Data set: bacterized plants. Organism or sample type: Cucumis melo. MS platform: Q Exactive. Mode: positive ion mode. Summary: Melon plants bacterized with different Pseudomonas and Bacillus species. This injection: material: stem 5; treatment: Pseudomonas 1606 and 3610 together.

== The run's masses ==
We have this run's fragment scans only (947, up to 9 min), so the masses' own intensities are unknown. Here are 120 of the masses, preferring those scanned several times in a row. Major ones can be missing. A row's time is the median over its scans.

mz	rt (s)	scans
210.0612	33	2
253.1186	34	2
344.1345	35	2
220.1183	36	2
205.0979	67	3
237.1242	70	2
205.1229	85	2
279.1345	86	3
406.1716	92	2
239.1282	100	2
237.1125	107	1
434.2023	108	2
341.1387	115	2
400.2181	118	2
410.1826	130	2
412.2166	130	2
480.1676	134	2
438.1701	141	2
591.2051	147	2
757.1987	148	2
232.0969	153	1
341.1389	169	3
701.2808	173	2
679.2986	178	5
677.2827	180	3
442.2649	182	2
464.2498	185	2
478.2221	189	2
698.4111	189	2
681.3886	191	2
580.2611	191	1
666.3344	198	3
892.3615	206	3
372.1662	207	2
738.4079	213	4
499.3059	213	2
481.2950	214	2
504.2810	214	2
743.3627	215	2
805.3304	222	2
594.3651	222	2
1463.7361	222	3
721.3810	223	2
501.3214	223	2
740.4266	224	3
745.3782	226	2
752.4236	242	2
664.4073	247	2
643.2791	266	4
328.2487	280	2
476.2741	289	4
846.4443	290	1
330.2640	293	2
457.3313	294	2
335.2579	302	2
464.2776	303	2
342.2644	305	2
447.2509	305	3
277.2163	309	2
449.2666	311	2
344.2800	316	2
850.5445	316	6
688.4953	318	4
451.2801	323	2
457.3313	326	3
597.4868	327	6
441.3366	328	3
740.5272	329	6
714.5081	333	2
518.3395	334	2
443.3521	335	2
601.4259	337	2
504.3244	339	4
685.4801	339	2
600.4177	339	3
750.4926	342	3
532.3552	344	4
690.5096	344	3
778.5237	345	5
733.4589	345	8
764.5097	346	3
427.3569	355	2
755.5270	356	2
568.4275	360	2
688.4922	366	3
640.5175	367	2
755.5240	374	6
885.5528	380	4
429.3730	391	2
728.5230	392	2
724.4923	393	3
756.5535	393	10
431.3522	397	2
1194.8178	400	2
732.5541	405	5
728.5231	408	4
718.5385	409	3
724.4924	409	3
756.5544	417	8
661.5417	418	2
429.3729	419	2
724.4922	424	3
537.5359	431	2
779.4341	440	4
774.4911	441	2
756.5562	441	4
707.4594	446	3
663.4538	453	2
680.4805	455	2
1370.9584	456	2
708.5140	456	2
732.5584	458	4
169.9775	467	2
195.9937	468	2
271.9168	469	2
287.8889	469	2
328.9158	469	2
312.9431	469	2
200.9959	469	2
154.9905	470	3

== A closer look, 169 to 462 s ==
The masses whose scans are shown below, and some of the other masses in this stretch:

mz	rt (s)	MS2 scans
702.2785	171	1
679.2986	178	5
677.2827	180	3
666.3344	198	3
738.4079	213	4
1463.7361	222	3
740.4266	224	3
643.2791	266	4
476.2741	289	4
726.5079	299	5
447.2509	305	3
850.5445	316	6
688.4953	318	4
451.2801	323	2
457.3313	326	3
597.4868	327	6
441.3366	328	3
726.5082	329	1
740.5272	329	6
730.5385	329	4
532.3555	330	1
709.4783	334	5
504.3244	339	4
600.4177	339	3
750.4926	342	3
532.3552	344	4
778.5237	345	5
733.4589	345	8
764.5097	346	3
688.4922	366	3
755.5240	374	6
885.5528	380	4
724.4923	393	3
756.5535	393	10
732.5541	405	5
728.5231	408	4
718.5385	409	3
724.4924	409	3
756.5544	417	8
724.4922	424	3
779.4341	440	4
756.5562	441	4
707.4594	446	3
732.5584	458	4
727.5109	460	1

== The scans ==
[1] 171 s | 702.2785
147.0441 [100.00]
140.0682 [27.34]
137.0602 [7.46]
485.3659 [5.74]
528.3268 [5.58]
Ion formula probably C34H42N3O13+. The selected precursor is its M+2 isotope peak.

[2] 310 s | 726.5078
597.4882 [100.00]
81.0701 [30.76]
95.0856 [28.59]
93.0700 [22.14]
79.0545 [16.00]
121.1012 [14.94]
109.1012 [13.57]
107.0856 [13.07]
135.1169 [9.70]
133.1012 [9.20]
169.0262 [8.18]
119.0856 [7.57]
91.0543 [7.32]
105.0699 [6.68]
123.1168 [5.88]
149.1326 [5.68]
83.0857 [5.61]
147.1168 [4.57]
Tentatively CCC=CCC=CCC=CCCCCCCCC(=O)OC(COC(=O)CCCCCCCC=CCC=CCCCCC)COP(=O)(O)OC or a related isomer (C40H69O8P, [M+NH4]+). Likely class: Glycerophospholipids.
Peak formulas, by exact mass: 169.0262 C4H10O5P+; 149.1326 C11H17+; 147.1168 C11H15+; 135.1169 C10H15+; 133.1012 C10H13+; 123.1168 C9H15+; 119.0856 C9H11+; 109.1012 C8H13+; 107.0856 C8H11+; 105.0699 C8H9+; 95.0856 C7H11+; 93.0700 C7H9+; 91.0543 C7H7+; 83.0857 C6H11+; 81.0701 C6H9+; 79.0545 C6H7+

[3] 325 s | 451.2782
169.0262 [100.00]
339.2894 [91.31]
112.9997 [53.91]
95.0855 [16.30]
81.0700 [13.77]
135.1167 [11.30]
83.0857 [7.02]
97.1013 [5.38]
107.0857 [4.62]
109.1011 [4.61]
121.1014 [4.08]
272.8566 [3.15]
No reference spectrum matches. Formula: undetermined. Small ions: 135.1167 C10H15+, 97.1013 C7H13+, 95.0855 C7H11+, 83.0857 C6H11+, 81.0700 C6H9+.

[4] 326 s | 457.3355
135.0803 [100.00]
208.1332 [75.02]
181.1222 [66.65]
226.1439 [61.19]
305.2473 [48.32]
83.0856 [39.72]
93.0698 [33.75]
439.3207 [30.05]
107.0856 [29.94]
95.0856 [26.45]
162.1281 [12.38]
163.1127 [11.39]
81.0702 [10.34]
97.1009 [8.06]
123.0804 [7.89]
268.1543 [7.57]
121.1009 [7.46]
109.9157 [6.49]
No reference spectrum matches. Formula: undetermined. Small ions: 162.1281 C11H16N+, 135.0803 C9H11O+, 123.0804 C8H11O+, 107.0856 C8H11+, 97.1009 C7H13+, 95.0856 C7H11+, 93.0698 C7H9+, 83.0856 C6H11+, 81.0702 C6H9+.

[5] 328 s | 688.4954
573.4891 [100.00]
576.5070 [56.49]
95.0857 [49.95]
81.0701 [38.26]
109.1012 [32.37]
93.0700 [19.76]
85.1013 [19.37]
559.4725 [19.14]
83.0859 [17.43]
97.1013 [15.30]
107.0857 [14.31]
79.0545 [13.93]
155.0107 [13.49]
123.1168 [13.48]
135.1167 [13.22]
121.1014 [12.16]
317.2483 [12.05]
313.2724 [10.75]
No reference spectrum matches. Formula: undetermined. Small ions: 135.1167 C10H15+, 123.1168 C9H15+, 109.1012 C8H13+, 107.0857 C8H11+, 97.1013 C7H13+, 95.0857 C7H11+, 93.0700 C7H9+, 85.1013 C6H13+, 83.0859 C6H11+, 81.0701 C6H9+, 79.0545 C6H7+.

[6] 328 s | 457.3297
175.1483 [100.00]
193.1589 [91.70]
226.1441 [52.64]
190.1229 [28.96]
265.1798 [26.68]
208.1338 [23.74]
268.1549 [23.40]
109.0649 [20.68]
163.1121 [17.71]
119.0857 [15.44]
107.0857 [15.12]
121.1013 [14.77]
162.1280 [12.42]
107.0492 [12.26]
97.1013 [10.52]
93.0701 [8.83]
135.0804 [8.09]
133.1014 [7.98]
Ion formula probably C29H45O4+. This scan alone may not settle the call.
Peak formulas, by exact mass: 265.1798 C16H25O3+; 193.1589 C13H21O+; 175.1483 C13H19+; 163.1121 C11H15O+; 135.0804 C9H11O+; 133.1014 C10H13+; 119.0857 C9H11+; 109.0649 C7H9O+; 107.0857 C8H11+; 107.0492 C7H7O+; 97.1013 C7H13+; 93.0701 C7H9+

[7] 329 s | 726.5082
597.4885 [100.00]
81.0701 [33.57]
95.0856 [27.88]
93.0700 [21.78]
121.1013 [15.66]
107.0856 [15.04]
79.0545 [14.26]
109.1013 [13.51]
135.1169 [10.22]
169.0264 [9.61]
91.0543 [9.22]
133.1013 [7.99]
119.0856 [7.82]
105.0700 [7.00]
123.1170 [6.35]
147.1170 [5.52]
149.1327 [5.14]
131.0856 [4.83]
Tentatively CCC=CCC=CCC=CCCCCCCCC(=O)OC(COC(=O)CCCCCCCC=CCC=CCCCCC)COP(=O)(O)OC or a related isomer (C40H69O8P, [M+NH4]+). Likely class: Glycerophospholipids.
Peak formulas, by exact mass: 597.4885 C39H65O4+; 169.0264 C4H10O5P+; 149.1327 C11H17+; 147.1170 C11H15+; 135.1169 C10H15+; 133.1013 C10H13+; 131.0856 C10H11+; 123.1170 C9H15+; 119.0856 C9H11+; 109.1013 C8H13+; 107.0856 C8H11+; 105.0700 C8H9+; 95.0856 C7H11+; 93.0700 C7H9+; 91.0543 C7H7+; 81.0701 C6H9+; 79.0545 C6H7+

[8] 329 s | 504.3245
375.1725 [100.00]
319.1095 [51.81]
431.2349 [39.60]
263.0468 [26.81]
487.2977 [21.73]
[M+NH4]+ of C29H43O4P; best candidate, uncertain: CC(C)(C)c1cc2c(c(C(C)(C)C)c1)OP(=O)(O)Oc1c(cc(C(C)(C)C)cc1C(C)(C)C)C2.
Possible structures for C29H43O4P [M+NH4]+ (probability): CC(C)(C)c1cc2c(c(C(C)(C)C)c1)OP(=O)(O)Oc1c(cc(C(C)(C)C)cc1C(C)(C)C)C2 (0.63); other (0.37)
Peak formulas, by exact mass: 487.2977 C29H44O4P+ (NH3 lost); 431.2349 C25H36O4P+ (C4H11N lost); 375.1725 C21H28O4P+; 319.1095 C17H20O4P+; 263.0468 C13H12O4P+

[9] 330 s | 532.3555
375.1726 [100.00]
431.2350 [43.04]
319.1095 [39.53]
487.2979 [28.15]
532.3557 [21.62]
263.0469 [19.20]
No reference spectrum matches. Ranked ion formulas (unconfirmed): C31H51NO4P+ 0.39. Neutral losses: C2H7N to 487.2979.

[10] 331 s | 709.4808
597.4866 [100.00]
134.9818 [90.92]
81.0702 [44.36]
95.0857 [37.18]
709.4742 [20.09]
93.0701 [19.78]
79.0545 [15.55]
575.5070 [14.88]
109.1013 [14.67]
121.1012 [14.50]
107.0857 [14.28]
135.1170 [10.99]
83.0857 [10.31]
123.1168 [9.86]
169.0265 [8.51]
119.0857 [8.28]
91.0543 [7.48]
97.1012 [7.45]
Likely formula C38H71O8P ([M+Na]+, ion C38H71NaO8P+). Likely class: Glycerophospholipids.
Peak formulas, by exact mass: 709.4742 C38H71NaO8P+ precursor; 135.1170 C10H15+; 134.9818 CH5NaO4P+; 123.1168 C9H15+; 119.0857 C9H11+; 109.1013 C8H13+; 107.0857 C8H11+; 97.1012 C7H13+; 95.0857 C7H11+; 93.0701 C7H9+; 91.0543 C7H7+; 83.0857 C6H11+; 81.0702 C6H9+; 79.0545 C6H7+

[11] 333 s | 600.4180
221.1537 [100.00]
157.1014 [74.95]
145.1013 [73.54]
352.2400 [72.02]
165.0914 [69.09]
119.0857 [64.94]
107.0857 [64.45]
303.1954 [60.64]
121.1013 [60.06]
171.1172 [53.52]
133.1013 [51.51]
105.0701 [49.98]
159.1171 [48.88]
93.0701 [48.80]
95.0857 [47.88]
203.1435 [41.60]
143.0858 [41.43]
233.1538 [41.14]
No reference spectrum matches. Ranked ion formulas (unconfirmed): C36H59NO4P+ 0.26. Small ions: 171.1172 C13H15+, 165.0914 C10H13O2+, 159.1171 C12H15+, 157.1014 C12H13+, 145.1013 C11H13+, 143.0858 C11H11+, 133.1013 C10H13+, 119.0857 C9H11+, 107.0857 C8H11+, 105.0701 C8H9+, 95.0857 C7H11+, 93.0701 C7H9+.

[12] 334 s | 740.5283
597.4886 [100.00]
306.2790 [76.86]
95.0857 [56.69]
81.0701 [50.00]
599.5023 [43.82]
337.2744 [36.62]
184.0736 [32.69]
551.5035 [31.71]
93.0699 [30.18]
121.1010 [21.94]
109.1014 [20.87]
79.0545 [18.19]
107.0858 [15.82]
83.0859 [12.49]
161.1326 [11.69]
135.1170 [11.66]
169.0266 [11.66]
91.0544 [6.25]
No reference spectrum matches. Formula: undetermined. Small ions: 161.1326 C12H17+, 135.1170 C10H15+, 109.1014 C8H13+, 107.0858 C8H11+, 95.0857 C7H11+, 93.0699 C7H9+, 91.0544 C7H7+, 83.0859 C6H11+, 81.0701 C6H9+, 79.0545 C6H7+.

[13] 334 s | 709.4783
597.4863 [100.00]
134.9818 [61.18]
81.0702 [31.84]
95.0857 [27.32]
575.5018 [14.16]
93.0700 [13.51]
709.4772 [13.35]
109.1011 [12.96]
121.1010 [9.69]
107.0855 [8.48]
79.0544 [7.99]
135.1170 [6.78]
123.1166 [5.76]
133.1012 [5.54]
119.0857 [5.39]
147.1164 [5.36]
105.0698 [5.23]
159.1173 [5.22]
Likely formula C38H71O8P ([M+Na]+, ion C38H71NaO8P+). Likely class: Glycerophospholipids.
Peak formulas, by exact mass: 709.4772 C38H71NaO8P+ precursor; 159.1173 C12H15+; 147.1164 C11H15+; 135.1170 C10H15+; 134.9818 CH5NaO4P+; 133.1012 C10H13+; 123.1166 C9H15+; 119.0857 C9H11+; 109.1011 C8H13+; 107.0855 C8H11+; 105.0698 C8H9+; 95.0857 C7H11+; 93.0700 C7H9+; 81.0702 C6H9+; 79.0544 C6H7+

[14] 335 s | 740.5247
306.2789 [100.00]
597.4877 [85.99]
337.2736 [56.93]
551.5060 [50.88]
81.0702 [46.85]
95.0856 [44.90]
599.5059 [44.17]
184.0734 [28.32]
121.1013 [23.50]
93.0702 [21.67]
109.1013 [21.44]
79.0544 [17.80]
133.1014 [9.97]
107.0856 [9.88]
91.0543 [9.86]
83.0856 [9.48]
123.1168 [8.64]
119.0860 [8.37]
Ion formula probably C41H75NO8P+. Likely class: Glycerophospholipids.
Peak formulas, by exact mass: 599.5059 C39H67O4+; 337.2736 C21H37O3+; 306.2789 C20H36NO+; 184.0734 C5H15NO4P+; 133.1014 C10H13+; 123.1168 C9H15+; 119.0860 C9H11+; 109.1013 C8H13+; 107.0856 C8H11+; 95.0856 C7H11+; 93.0702 C7H9+; 91.0543 C7H7+; 83.0856 C6H11+; 81.0702 C6H9+; 79.0544 C6H7+

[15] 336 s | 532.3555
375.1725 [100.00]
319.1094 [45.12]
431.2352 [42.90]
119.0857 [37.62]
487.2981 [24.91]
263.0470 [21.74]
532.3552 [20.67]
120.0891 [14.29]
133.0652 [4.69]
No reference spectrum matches. Formula: undetermined. Neutral losses: C2H7N to 487.2981. Small ions: 119.0857 C9H11+.

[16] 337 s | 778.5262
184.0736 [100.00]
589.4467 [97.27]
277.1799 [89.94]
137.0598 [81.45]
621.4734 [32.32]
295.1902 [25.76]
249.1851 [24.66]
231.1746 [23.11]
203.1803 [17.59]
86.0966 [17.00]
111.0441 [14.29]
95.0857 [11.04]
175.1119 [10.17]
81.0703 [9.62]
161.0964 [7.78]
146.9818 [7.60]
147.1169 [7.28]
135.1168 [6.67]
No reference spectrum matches. Formula: undetermined. Small ions: 147.1169 C11H15+, 135.1168 C10H15+, 111.0441 C6H7O2+, 95.0857 C7H11+, 86.0966 C5H12N+, 81.0703 C6H9+.

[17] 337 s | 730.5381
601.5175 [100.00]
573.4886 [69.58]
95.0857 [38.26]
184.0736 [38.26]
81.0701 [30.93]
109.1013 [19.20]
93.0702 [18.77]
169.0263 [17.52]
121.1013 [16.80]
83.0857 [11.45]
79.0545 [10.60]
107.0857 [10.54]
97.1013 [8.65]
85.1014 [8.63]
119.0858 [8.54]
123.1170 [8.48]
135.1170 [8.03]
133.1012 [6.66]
Likely formula C40H76NO8P ([M+H]+, ion C40H77NO8P+). Likely class: Glycerophospholipids.
Possible structures for C40H73O8P [M+NH4]+ (probability): CCC=CCC=CCC=CCCCCCCCC(=O)OC(COC(=O)CCCCCCCCCCCCCCCCC)COP(=O)(O)OC (0.19); other (0.81)
Peak formulas, by exact mass: 601.5175 C39H69O4+; 573.4886 C37H65O4+; 184.0736 C5H15NO4P+; 169.0263 C4H10O5P+; 135.1170 C10H15+; 133.1012 C10H13+; 123.1170 C9H15+; 119.0858 C9H11+; 109.1013 C8H13+; 107.0857 C8H11+; 97.1013 C7H13+; 95.0857 C7H11+; 93.0702 C7H9+; 85.1014 C6H13+; 83.0857 C6H11+; 81.0701 C6H9+; 79.0545 C6H7+

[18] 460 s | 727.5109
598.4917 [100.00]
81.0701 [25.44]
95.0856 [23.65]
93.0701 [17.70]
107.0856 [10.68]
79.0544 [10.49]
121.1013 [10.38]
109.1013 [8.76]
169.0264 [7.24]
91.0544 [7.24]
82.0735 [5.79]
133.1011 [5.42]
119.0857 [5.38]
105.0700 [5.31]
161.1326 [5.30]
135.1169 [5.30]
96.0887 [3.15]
Ion formula probably C40H73NO8P+. The selected precursor is its M+1 isotope peak.

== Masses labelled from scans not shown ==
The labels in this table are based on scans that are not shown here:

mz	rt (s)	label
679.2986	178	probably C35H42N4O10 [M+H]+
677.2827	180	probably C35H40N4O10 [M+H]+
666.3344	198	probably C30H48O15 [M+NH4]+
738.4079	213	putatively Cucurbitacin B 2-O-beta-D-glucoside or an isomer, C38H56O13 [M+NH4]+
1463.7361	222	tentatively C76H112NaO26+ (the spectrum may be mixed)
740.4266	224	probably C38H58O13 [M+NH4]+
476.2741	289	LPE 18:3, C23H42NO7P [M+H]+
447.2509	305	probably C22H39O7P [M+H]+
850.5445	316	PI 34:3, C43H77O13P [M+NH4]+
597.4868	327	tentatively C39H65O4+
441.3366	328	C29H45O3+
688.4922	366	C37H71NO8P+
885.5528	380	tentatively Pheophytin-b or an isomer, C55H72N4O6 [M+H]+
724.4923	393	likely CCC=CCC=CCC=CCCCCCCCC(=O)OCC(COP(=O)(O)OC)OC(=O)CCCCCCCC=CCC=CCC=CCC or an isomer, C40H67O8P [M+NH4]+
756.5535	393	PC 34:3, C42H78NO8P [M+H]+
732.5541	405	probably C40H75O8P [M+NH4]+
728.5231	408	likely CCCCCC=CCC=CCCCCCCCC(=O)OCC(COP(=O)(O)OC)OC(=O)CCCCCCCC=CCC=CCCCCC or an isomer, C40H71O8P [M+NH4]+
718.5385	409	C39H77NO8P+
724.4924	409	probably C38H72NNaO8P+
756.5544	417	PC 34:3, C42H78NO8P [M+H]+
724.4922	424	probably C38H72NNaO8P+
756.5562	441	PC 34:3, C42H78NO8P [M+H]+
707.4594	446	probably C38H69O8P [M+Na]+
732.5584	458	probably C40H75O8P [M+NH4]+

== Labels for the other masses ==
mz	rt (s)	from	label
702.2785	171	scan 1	perhaps an isotope peak of C34H42N3O13+
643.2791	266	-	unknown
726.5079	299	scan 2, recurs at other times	tentatively CCC=CCC=CCC=CCCCCCCCC(=O)OC(COC(=O)CCCCCCCC=CCC=CCCCCC)COP(=O)(O)OC or an isomer, C40H69O8P [M+NH4]+ (perhaps background, or a peak's tail)
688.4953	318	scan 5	unknown
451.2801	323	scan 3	unknown
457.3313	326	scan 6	tentatively C29H45O4+
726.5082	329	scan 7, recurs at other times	tentatively CCC=CCC=CCC=CCCCCCCCC(=O)OC(COC(=O)CCCCCCCC=CCC=CCCCCC)COP(=O)(O)OC or an isomer, C40H69O8P [M+NH4]+ (perhaps background, or a peak's tail)
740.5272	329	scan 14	tentatively C41H75NO8P+
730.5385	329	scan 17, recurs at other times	probably C40H76NO8P [M+H]+ (perhaps background, or a peak's tail)
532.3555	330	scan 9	unknown
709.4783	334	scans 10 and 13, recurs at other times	probably C38H71O8P [M+Na]+ (perhaps background, or a peak's tail)
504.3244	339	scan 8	tentatively CC(C)(C)c1cc2c(c(C(C)(C)C)c1)OP(=O)(O)Oc1c(cc(C(C)(C)C)cc1C(C)(C)C)C2, C29H43O4P [M+NH4]+, usually a lab contaminant
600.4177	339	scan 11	unknown
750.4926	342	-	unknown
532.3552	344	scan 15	unknown
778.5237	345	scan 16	unknown
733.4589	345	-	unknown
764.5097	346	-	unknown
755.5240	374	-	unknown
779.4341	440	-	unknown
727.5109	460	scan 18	perhaps an isotope peak of C40H73NO8P+